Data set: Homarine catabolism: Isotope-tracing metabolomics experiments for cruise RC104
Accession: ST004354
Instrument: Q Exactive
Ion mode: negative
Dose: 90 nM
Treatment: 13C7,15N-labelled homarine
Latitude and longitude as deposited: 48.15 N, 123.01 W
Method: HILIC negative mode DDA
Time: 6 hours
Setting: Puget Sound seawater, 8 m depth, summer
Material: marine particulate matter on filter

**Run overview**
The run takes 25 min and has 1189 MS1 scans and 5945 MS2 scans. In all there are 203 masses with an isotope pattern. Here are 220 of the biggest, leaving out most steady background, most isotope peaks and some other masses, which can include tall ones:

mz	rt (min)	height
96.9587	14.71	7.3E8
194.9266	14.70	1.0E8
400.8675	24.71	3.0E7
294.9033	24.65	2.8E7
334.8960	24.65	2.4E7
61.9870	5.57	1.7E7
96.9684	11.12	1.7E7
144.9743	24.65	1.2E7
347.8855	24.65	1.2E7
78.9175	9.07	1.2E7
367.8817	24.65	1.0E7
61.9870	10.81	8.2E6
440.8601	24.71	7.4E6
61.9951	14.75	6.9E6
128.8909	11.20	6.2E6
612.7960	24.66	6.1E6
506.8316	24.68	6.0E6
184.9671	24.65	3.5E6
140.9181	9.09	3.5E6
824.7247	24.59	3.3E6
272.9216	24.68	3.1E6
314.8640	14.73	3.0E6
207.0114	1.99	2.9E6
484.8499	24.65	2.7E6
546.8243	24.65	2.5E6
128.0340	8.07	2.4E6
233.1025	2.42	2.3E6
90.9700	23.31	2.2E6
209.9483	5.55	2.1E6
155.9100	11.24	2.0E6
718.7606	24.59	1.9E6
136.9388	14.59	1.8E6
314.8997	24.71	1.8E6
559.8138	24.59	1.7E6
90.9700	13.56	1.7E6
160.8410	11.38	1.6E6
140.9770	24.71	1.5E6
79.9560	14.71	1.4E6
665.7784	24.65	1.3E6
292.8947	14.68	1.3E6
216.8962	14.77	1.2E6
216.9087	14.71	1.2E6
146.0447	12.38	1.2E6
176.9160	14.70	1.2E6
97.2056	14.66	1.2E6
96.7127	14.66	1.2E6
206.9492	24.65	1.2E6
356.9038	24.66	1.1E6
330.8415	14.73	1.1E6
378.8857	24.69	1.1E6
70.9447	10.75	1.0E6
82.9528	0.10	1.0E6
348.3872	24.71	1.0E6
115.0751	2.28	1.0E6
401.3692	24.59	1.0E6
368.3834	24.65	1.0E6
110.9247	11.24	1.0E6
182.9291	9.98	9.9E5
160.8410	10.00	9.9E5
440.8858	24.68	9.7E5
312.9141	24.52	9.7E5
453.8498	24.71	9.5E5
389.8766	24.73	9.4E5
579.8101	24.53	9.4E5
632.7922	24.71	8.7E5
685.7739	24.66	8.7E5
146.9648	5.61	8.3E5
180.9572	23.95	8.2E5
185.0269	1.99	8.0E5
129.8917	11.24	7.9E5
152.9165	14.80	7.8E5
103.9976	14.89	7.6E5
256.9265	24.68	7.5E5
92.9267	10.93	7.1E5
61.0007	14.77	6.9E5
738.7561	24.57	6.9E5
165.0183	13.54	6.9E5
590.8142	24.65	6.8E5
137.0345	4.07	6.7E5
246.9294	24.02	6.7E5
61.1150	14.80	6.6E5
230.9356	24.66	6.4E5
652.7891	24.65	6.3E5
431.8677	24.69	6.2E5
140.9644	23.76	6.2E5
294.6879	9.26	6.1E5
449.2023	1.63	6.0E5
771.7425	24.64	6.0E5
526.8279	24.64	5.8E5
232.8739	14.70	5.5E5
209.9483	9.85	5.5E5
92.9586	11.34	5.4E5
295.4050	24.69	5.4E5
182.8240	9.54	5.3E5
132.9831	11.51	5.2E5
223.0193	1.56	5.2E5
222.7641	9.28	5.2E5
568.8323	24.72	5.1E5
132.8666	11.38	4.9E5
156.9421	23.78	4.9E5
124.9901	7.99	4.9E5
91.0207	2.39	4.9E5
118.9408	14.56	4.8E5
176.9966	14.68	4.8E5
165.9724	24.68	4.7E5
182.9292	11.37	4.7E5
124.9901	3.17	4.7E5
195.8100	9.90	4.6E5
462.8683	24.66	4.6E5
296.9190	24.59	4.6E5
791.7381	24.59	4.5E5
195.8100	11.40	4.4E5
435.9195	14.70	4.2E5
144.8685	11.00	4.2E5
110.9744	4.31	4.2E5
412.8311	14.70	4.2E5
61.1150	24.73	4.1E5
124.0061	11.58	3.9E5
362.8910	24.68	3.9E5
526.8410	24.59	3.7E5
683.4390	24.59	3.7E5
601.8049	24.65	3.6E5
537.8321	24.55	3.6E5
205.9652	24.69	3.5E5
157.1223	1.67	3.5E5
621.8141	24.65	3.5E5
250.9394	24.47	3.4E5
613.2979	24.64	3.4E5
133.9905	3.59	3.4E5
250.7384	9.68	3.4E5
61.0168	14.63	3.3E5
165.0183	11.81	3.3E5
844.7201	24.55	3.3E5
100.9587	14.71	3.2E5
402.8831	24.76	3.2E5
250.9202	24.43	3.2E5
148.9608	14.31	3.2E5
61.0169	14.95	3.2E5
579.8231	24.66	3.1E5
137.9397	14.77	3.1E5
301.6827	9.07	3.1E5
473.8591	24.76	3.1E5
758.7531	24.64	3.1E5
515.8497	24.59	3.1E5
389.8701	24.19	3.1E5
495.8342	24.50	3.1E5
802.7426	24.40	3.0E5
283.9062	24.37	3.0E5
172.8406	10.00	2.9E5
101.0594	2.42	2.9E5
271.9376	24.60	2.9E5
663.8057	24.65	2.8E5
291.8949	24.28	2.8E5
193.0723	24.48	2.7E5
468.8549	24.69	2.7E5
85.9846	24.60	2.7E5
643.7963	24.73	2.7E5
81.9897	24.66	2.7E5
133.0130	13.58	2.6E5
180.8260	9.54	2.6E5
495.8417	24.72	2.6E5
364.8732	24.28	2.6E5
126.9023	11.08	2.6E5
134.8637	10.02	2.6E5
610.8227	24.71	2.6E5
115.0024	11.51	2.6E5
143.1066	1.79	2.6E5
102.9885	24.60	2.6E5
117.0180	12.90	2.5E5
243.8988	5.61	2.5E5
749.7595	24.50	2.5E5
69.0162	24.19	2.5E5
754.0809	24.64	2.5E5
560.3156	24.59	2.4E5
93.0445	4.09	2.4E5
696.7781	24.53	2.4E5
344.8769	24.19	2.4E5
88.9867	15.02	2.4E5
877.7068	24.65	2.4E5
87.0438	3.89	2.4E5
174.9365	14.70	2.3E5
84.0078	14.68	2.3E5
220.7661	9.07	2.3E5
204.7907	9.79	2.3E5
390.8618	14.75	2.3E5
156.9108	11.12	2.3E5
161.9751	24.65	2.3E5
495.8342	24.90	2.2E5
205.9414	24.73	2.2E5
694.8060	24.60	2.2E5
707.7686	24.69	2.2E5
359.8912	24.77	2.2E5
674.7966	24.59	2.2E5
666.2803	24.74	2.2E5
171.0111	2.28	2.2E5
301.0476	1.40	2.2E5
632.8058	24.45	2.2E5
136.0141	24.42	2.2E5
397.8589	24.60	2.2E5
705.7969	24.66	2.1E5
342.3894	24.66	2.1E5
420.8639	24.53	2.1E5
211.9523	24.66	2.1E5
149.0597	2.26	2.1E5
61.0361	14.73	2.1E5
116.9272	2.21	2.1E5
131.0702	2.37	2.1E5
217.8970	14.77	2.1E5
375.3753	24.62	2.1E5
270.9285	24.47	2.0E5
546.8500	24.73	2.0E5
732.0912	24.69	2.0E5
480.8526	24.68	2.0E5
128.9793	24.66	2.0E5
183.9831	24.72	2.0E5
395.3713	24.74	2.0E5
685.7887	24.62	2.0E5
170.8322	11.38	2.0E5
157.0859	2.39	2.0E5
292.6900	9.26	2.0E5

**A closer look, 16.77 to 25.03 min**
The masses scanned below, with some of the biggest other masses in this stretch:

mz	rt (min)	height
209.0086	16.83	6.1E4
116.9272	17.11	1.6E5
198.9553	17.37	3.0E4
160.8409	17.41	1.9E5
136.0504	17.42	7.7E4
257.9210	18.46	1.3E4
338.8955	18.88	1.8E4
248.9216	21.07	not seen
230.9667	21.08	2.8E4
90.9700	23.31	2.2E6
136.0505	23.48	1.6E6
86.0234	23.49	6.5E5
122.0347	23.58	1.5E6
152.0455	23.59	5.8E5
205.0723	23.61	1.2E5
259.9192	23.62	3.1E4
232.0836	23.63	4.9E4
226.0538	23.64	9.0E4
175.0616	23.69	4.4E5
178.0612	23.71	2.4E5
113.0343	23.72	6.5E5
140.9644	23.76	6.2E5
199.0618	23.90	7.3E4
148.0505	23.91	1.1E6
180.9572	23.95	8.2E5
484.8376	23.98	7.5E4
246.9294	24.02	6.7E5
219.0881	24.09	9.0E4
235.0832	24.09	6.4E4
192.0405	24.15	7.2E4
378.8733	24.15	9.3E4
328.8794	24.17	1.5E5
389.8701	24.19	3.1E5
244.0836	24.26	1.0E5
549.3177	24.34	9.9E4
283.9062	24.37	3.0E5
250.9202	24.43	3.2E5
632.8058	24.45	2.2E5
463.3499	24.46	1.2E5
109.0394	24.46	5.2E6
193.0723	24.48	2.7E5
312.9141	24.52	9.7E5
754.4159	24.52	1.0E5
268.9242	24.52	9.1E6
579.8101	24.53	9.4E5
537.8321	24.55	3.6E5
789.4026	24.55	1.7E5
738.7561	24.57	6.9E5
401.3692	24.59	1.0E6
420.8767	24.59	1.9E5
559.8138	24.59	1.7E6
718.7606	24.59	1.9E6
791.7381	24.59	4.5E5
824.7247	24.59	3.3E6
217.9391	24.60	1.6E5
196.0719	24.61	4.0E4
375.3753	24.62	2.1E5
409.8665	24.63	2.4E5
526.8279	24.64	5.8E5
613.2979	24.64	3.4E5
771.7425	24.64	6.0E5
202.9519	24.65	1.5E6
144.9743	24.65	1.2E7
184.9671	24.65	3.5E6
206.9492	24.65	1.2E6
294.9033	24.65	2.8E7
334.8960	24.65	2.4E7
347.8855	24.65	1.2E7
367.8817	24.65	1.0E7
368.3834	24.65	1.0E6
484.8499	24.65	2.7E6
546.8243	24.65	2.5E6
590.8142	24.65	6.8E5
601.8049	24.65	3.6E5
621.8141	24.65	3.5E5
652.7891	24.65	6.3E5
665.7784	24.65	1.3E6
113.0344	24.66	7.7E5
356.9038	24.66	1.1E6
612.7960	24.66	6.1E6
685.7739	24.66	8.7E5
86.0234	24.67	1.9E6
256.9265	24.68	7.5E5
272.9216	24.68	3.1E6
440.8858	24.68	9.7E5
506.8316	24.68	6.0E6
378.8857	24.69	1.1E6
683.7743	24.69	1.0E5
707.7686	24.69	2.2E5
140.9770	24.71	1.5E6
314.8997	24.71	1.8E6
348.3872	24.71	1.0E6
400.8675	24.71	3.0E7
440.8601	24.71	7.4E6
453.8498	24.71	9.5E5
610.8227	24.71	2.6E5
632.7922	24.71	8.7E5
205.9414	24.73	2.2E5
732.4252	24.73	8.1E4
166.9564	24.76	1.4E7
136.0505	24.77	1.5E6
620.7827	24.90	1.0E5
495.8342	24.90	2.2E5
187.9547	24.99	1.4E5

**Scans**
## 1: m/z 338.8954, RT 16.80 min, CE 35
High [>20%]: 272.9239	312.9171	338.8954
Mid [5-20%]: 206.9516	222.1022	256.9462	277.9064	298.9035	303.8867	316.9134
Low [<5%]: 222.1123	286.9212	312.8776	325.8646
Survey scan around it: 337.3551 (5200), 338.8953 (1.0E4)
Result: Reads as inorganic or metal-containing ion.

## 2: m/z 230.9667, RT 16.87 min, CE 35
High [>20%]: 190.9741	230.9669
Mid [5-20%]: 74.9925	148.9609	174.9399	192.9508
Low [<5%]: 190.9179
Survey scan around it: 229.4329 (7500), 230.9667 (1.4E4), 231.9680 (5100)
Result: Reads as inorganic or metal-containing ion.

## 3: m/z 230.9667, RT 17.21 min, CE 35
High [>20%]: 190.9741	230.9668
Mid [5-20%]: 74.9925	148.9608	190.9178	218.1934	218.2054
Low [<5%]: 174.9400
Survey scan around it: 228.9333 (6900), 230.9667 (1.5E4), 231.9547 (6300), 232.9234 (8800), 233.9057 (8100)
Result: Reads as inorganic or metal-containing ion.

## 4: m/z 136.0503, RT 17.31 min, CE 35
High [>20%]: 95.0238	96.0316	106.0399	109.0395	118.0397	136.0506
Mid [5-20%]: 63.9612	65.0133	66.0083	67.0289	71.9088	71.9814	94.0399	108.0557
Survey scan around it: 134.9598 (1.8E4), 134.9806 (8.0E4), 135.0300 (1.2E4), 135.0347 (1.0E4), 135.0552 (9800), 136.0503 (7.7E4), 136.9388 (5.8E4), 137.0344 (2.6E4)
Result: Mass differences fit H2O to 118.0397, HCN to 109.0395, CH2O to 106.0399, C2H2O to 94.0399.

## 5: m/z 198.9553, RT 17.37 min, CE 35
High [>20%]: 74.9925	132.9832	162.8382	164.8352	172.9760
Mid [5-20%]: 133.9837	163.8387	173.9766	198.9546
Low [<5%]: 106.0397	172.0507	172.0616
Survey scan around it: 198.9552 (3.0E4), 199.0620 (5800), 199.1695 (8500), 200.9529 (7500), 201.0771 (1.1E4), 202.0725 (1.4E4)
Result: Reads as inorganic or metal-containing ion.

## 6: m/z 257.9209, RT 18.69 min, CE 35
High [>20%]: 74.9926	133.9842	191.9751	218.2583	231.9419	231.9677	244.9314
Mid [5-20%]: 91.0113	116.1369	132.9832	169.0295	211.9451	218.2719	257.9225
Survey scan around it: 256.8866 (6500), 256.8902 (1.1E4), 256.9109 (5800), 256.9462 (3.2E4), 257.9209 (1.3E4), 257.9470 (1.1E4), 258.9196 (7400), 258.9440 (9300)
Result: Reads as inorganic or metal-containing ion.

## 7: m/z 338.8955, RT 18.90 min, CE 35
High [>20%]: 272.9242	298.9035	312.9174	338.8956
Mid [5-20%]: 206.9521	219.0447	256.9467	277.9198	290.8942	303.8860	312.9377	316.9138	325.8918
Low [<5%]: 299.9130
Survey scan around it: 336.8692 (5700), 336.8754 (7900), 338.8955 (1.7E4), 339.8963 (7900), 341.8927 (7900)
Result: Reads as inorganic or metal-containing ion.

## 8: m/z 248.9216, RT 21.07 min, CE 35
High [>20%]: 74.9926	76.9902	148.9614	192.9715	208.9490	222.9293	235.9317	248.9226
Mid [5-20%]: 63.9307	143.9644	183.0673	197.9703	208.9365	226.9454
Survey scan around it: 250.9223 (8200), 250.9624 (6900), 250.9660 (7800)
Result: Reads as inorganic or metal-containing ion.

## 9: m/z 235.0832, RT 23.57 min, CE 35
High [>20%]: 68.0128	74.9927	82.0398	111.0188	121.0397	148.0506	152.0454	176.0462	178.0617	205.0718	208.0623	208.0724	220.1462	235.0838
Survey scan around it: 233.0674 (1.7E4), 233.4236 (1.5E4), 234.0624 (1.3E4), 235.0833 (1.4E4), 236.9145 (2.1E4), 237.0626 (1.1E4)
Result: Ion formula probably C10H11N4O3-. A better scan would help confirm this.

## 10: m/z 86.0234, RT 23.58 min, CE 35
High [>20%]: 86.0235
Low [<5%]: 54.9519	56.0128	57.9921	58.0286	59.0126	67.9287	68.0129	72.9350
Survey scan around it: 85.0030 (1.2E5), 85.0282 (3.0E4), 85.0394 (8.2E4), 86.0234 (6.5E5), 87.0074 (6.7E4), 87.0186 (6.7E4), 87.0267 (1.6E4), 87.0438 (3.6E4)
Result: Mass differences fit H2O to 68.0129, HCN to 59.0126, CO to 58.0286, C2H4 to 57.9921.

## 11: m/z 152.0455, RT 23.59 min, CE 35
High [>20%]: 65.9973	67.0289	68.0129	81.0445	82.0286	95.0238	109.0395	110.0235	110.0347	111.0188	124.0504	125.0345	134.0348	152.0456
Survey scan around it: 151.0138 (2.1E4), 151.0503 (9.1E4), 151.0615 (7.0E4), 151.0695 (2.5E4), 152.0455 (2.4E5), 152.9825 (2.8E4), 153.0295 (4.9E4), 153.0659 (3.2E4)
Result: Ion formula probably C6H6N3O2-.

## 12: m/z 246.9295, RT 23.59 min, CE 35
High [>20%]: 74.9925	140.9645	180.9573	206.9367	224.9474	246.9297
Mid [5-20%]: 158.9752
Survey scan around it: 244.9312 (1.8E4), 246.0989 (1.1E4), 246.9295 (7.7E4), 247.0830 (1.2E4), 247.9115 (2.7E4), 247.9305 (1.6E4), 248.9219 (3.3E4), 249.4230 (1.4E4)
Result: Reads as inorganic or metal-containing ion.

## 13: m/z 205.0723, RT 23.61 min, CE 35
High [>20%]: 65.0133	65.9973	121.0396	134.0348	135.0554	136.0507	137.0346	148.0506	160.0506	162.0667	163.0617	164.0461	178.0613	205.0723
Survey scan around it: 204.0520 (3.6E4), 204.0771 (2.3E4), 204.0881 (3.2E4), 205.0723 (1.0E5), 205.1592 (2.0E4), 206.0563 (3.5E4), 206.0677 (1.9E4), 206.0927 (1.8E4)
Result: Ion formula probably C9H9N4O2-. May be an in-source fragment.

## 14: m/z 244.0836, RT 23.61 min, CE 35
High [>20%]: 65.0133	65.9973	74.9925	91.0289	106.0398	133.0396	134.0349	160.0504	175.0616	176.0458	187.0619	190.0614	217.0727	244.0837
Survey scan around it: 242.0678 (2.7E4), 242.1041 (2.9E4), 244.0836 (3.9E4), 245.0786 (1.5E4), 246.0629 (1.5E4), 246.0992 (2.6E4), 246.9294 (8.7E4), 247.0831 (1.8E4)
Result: The ion is C11H10N5O2-.

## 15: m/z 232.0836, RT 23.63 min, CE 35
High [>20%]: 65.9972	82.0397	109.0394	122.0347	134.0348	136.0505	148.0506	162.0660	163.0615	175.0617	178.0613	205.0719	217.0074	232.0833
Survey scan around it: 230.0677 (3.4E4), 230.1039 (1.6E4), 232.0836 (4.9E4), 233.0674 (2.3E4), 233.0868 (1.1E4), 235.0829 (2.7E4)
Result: Not annotated.

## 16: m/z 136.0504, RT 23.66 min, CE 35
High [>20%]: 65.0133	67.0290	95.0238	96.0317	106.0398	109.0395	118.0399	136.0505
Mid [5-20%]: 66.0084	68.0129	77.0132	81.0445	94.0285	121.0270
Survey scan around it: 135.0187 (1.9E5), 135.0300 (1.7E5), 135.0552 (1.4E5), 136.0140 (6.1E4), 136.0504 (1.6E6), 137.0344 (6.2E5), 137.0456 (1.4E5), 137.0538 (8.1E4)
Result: Mass differences fit H2O to 118.0399, HCN to 109.0395, CH2O to 106.0398.

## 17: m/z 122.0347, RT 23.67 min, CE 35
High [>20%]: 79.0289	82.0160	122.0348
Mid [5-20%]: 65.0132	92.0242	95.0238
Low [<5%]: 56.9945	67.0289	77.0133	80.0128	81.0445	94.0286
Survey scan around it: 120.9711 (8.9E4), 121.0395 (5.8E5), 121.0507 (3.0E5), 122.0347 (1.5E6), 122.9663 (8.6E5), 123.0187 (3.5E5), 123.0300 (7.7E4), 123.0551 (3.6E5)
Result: Mass differences fit HCN to 95.0238, CH2O to 92.0242, HNCO to 79.0289.

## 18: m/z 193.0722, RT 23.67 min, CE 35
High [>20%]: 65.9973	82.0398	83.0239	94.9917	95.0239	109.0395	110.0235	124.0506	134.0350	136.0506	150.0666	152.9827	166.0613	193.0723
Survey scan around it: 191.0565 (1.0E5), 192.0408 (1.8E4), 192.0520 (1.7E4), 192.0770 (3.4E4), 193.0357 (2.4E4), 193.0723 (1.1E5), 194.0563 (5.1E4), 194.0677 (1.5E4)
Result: Ion formula probably C7H13O6-. Another ion of the same compound would help confirm this. Much of the strong signal is not assigned to this ion.

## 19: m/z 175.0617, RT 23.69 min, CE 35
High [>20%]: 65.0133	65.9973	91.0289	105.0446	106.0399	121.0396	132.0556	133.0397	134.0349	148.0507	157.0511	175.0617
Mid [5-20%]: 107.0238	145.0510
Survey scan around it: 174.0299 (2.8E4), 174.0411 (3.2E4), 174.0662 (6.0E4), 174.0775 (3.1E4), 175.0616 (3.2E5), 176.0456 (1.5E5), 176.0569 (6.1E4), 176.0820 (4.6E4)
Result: Ion formula probably C7H11O5-. Much of the strong signal is not assigned to this ion.

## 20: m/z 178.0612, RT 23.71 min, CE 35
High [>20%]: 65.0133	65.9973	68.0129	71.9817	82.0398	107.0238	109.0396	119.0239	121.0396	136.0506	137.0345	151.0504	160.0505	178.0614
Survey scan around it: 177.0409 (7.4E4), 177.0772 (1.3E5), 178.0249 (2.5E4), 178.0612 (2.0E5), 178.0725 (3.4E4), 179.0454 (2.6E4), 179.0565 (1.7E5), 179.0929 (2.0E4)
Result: Ion formula probably C8H8N3O2-. A better scan would help confirm this.

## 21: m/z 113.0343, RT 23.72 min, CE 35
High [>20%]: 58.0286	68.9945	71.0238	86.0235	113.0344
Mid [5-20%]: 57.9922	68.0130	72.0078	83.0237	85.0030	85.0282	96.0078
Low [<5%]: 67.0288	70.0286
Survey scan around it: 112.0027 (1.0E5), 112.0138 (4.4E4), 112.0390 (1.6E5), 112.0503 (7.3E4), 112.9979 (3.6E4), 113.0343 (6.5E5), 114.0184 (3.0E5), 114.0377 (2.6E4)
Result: Mass differences fit NH3 to 96.0078, HCN to 86.0235, CH2O to 83.0237, C2H2O to 71.0238.

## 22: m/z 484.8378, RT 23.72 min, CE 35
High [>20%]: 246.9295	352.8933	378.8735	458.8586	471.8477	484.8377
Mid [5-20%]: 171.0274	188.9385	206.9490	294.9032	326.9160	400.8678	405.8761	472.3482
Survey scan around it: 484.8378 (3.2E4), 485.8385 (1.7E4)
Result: Reads as inorganic or metal-containing ion.

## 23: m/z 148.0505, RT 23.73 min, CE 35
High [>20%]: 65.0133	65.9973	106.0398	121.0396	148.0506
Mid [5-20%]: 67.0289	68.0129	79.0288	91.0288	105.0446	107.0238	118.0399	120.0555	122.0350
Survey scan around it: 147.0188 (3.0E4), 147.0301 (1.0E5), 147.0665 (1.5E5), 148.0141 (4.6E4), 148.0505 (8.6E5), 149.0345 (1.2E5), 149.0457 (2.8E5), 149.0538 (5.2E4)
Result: Mass differences fit HCN to 121.0396, CH2O to 118.0399, C2H2O to 106.0398, HNCO to 105.0446.

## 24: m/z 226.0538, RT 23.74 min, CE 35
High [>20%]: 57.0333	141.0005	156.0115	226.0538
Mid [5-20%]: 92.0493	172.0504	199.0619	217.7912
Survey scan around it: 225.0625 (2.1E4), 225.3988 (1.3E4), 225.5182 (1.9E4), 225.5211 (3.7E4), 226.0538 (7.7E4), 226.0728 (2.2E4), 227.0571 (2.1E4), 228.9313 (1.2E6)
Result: Ion formula probably C10H12NO3S-. The call may need more than this one scan.

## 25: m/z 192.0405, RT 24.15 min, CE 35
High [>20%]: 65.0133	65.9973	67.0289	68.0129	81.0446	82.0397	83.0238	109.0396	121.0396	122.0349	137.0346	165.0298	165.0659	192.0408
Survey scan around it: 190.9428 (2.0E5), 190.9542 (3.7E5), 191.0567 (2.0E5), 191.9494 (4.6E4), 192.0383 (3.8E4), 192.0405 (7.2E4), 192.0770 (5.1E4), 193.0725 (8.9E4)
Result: Mass differences fit HCN to 165.0298. The spectrum may be mixed.

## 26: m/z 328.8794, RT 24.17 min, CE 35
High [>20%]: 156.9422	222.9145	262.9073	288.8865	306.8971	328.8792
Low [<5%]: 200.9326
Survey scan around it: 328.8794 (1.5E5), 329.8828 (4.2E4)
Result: Reads as inorganic or metal-containing ion.

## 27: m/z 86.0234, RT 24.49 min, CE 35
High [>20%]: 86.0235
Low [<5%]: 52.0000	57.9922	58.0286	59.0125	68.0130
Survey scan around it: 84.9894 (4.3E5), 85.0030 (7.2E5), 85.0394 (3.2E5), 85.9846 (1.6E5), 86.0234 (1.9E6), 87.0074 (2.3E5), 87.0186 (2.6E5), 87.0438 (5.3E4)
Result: Mass differences fit H2O to 68.0130, HCN to 59.0125, CO to 58.0286, C2H4 to 57.9922.

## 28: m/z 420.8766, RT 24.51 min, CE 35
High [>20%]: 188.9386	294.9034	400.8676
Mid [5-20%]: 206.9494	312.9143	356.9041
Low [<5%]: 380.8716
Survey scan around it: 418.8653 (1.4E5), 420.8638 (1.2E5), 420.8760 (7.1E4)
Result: Reads as inorganic or metal-containing ion. The spectrum may be mixed.

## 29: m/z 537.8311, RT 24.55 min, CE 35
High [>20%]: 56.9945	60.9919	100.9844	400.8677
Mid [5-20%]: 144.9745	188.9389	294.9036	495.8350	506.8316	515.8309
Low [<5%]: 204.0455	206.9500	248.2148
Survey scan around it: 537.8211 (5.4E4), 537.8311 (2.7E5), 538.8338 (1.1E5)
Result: Reads as inorganic or metal-containing ion.

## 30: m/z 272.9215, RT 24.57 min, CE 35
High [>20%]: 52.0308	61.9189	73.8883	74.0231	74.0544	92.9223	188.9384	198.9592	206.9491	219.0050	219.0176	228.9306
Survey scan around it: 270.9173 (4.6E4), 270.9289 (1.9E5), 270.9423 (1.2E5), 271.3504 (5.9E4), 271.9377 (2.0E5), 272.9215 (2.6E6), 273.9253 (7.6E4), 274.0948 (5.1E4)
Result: Reads as inorganic or metal-containing ion. A better scan would help confirm this.

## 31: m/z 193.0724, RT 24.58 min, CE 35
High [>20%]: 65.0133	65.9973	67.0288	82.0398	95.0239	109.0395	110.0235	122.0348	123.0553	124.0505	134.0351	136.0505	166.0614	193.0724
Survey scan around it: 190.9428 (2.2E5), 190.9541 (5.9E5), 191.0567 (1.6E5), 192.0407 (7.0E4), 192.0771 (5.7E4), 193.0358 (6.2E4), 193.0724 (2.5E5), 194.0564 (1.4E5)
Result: Ion formula probably C8H9N4O2-. A better scan would help confirm this.

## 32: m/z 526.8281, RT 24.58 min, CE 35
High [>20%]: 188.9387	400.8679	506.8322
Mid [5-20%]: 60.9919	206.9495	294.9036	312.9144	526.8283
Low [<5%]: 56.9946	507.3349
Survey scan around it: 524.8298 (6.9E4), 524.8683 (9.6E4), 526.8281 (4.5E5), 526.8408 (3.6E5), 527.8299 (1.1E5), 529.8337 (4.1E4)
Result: Reads as inorganic or metal-containing ion.

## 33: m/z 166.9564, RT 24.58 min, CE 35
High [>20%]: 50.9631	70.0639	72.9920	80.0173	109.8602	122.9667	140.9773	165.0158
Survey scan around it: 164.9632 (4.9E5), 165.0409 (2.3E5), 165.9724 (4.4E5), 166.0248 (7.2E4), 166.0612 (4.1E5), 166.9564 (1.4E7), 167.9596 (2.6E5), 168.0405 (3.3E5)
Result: Reads as inorganic or metal-containing ion. A better scan would help confirm this.

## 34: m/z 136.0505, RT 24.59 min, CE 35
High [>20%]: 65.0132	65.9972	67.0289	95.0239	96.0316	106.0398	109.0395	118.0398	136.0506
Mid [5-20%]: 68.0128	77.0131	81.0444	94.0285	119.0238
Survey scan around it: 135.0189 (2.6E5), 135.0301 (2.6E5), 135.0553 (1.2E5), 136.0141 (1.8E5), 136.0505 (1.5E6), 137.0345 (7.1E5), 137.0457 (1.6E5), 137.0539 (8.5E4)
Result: Mass differences fit NH3 to 119.0238, H2O to 118.0398, HCN to 109.0395, CH2O to 106.0398.

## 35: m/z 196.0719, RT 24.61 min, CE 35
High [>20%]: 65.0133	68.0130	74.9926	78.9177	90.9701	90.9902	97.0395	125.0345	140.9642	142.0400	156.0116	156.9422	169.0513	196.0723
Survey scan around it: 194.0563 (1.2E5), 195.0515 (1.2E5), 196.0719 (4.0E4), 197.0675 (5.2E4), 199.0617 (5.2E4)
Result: Ion formula probably C8H10N3O3-. Another ion of the same compound would help confirm this.

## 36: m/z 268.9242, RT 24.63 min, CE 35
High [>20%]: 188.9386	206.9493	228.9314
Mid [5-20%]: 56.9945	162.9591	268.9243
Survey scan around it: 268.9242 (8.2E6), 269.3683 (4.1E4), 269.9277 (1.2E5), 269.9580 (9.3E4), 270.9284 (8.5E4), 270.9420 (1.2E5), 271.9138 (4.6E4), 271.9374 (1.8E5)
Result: Reads as inorganic or metal-containing ion.

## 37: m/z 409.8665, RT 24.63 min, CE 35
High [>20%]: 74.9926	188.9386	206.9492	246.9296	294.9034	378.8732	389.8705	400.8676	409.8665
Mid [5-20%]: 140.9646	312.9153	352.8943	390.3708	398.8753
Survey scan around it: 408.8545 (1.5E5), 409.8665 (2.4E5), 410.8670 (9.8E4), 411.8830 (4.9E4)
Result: Reads as inorganic or metal-containing ion.

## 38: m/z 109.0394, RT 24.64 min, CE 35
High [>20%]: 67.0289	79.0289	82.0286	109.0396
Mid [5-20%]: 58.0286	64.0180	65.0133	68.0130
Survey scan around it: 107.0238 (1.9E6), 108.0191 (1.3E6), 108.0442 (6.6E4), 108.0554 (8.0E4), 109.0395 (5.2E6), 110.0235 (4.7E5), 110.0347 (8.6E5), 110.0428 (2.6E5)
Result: Mass differences fit HCN to 82.0286, CH2O to 79.0289, C2H2O to 67.0289.

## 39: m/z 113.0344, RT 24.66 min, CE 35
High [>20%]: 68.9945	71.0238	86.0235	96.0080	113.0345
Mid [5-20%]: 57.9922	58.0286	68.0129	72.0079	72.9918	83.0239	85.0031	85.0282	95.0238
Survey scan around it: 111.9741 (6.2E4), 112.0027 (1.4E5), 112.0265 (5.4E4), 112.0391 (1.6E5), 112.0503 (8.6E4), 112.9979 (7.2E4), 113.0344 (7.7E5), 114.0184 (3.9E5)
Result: Mass differences fit NH3 to 96.0080, HCN to 86.0235, CH2O to 83.0239, C2H2O to 71.0238.

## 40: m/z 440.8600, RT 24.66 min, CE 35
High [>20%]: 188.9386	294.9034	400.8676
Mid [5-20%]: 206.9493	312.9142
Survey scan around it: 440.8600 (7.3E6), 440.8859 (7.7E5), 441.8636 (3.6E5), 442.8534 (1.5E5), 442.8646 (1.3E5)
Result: Reads as inorganic or metal-containing ion.

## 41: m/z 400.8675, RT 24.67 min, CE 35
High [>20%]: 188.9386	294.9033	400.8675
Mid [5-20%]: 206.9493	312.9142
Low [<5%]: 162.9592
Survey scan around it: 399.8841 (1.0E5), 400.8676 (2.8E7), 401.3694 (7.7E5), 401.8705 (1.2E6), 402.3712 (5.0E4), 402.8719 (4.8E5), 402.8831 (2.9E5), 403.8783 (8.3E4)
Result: Reads as inorganic or metal-containing ion.

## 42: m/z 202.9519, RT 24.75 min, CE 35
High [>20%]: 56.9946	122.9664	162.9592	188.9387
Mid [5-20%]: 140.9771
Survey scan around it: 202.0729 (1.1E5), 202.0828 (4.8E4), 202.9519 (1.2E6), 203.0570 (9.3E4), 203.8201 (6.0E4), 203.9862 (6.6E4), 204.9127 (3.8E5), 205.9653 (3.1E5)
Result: Reads as inorganic or metal-containing ion.

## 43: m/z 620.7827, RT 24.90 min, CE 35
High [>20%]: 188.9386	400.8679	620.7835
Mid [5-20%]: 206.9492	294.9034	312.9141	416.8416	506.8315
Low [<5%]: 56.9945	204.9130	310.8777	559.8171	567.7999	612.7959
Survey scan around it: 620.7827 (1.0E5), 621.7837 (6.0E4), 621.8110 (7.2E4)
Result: Reads as inorganic or metal-containing ion.

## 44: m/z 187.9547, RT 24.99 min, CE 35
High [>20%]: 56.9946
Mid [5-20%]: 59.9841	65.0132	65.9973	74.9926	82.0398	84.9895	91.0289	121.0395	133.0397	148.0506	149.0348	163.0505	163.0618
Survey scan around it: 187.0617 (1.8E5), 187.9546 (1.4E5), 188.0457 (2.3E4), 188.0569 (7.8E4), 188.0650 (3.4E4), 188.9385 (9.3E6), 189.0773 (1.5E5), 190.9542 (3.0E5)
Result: Unassigned.

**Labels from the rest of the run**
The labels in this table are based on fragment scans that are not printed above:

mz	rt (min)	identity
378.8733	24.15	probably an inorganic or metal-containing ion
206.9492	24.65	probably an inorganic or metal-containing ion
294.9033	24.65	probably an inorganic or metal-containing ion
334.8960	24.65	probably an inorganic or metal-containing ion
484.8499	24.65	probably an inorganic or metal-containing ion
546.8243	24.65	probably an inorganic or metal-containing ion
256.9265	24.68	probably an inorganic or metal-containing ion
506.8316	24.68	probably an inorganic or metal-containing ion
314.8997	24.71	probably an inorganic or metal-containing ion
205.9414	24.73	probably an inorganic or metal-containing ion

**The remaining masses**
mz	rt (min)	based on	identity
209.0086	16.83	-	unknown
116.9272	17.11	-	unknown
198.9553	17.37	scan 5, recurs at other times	probably an inorganic or metal-containing ion (perhaps background, or a peak's tail)
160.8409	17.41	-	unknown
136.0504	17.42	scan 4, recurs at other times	unknown (perhaps background, or a peak's tail)
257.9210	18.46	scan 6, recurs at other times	probably an inorganic or metal-containing ion (perhaps background, or a peak's tail)
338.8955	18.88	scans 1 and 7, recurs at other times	probably an inorganic or metal-containing ion (perhaps background, or a peak's tail)
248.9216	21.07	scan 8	probably an inorganic or metal-containing ion (not in the survey scan, so doubtful)
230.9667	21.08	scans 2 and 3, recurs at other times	probably an inorganic or metal-containing ion (perhaps background, or a peak's tail)
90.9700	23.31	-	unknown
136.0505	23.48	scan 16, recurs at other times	unknown (perhaps background, or a peak's tail)
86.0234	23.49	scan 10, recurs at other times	unknown (perhaps background, or a peak's tail)
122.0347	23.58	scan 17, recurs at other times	unknown (perhaps background, or a peak's tail)
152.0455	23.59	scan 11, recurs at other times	tentatively C6H6N3O2- (perhaps background, or a peak's tail)
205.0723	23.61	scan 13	tentatively C9H9N4O2-
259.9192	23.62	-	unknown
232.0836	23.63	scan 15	unknown
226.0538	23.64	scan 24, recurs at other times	tentatively C10H12NO3S- (perhaps background, or a peak's tail)
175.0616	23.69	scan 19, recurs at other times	tentatively C7H11O5- (the spectrum may be mixed) (perhaps background, or a peak's tail)
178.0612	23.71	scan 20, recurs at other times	tentatively C8H8N3O2- (perhaps background, or a peak's tail)
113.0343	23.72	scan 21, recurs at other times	unknown (perhaps background, or a peak's tail)
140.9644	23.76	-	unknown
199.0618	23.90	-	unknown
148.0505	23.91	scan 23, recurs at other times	unknown (perhaps background, or a peak's tail)
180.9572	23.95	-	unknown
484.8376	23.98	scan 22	probably an inorganic or metal-containing ion
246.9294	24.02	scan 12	probably an inorganic or metal-containing ion
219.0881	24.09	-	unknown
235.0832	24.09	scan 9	tentatively C10H11N4O3-
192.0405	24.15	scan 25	unknown
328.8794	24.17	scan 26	probably an inorganic or metal-containing ion
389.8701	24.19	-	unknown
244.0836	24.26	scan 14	probably C11H10N5O2-
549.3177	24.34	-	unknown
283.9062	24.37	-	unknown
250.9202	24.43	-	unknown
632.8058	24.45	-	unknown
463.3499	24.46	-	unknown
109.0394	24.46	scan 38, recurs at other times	unknown (perhaps background, or a peak's tail)
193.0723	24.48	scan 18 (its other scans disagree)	tentatively C7H13O6- (the spectrum may be mixed)
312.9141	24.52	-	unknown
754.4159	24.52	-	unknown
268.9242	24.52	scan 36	probably an inorganic or metal-containing ion
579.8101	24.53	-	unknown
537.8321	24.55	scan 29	probably an inorganic or metal-containing ion
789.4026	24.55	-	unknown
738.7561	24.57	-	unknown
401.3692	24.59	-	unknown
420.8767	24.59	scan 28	probably an inorganic or metal-containing ion
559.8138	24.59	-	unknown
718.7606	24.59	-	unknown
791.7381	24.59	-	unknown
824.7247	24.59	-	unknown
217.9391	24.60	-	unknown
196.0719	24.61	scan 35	tentatively C8H10N3O3-
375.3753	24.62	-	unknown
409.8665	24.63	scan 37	probably an inorganic or metal-containing ion
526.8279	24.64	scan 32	probably an inorganic or metal-containing ion
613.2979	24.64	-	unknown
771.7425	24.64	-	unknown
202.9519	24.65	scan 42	probably an inorganic or metal-containing ion
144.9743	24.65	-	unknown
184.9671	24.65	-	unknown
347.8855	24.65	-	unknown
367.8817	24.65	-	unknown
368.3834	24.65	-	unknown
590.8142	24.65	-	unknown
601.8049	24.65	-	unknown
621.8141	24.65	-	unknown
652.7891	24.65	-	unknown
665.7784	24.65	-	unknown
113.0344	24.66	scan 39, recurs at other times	unknown (perhaps background, or a peak's tail)
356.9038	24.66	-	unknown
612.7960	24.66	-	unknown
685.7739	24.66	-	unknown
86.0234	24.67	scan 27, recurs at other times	unknown (perhaps background, or a peak's tail)
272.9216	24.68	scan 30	probably an inorganic or metal-containing ion
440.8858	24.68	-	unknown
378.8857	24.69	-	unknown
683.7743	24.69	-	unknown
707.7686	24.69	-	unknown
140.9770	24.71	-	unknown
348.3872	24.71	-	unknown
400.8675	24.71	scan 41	probably an inorganic or metal-containing ion
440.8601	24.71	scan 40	probably an inorganic or metal-containing ion
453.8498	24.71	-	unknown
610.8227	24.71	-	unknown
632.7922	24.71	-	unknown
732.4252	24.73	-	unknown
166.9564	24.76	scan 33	probably an inorganic or metal-containing ion
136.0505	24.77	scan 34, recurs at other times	unknown (perhaps background, or a peak's tail)
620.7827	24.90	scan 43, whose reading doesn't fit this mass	unknown
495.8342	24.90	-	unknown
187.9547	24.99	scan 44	unknown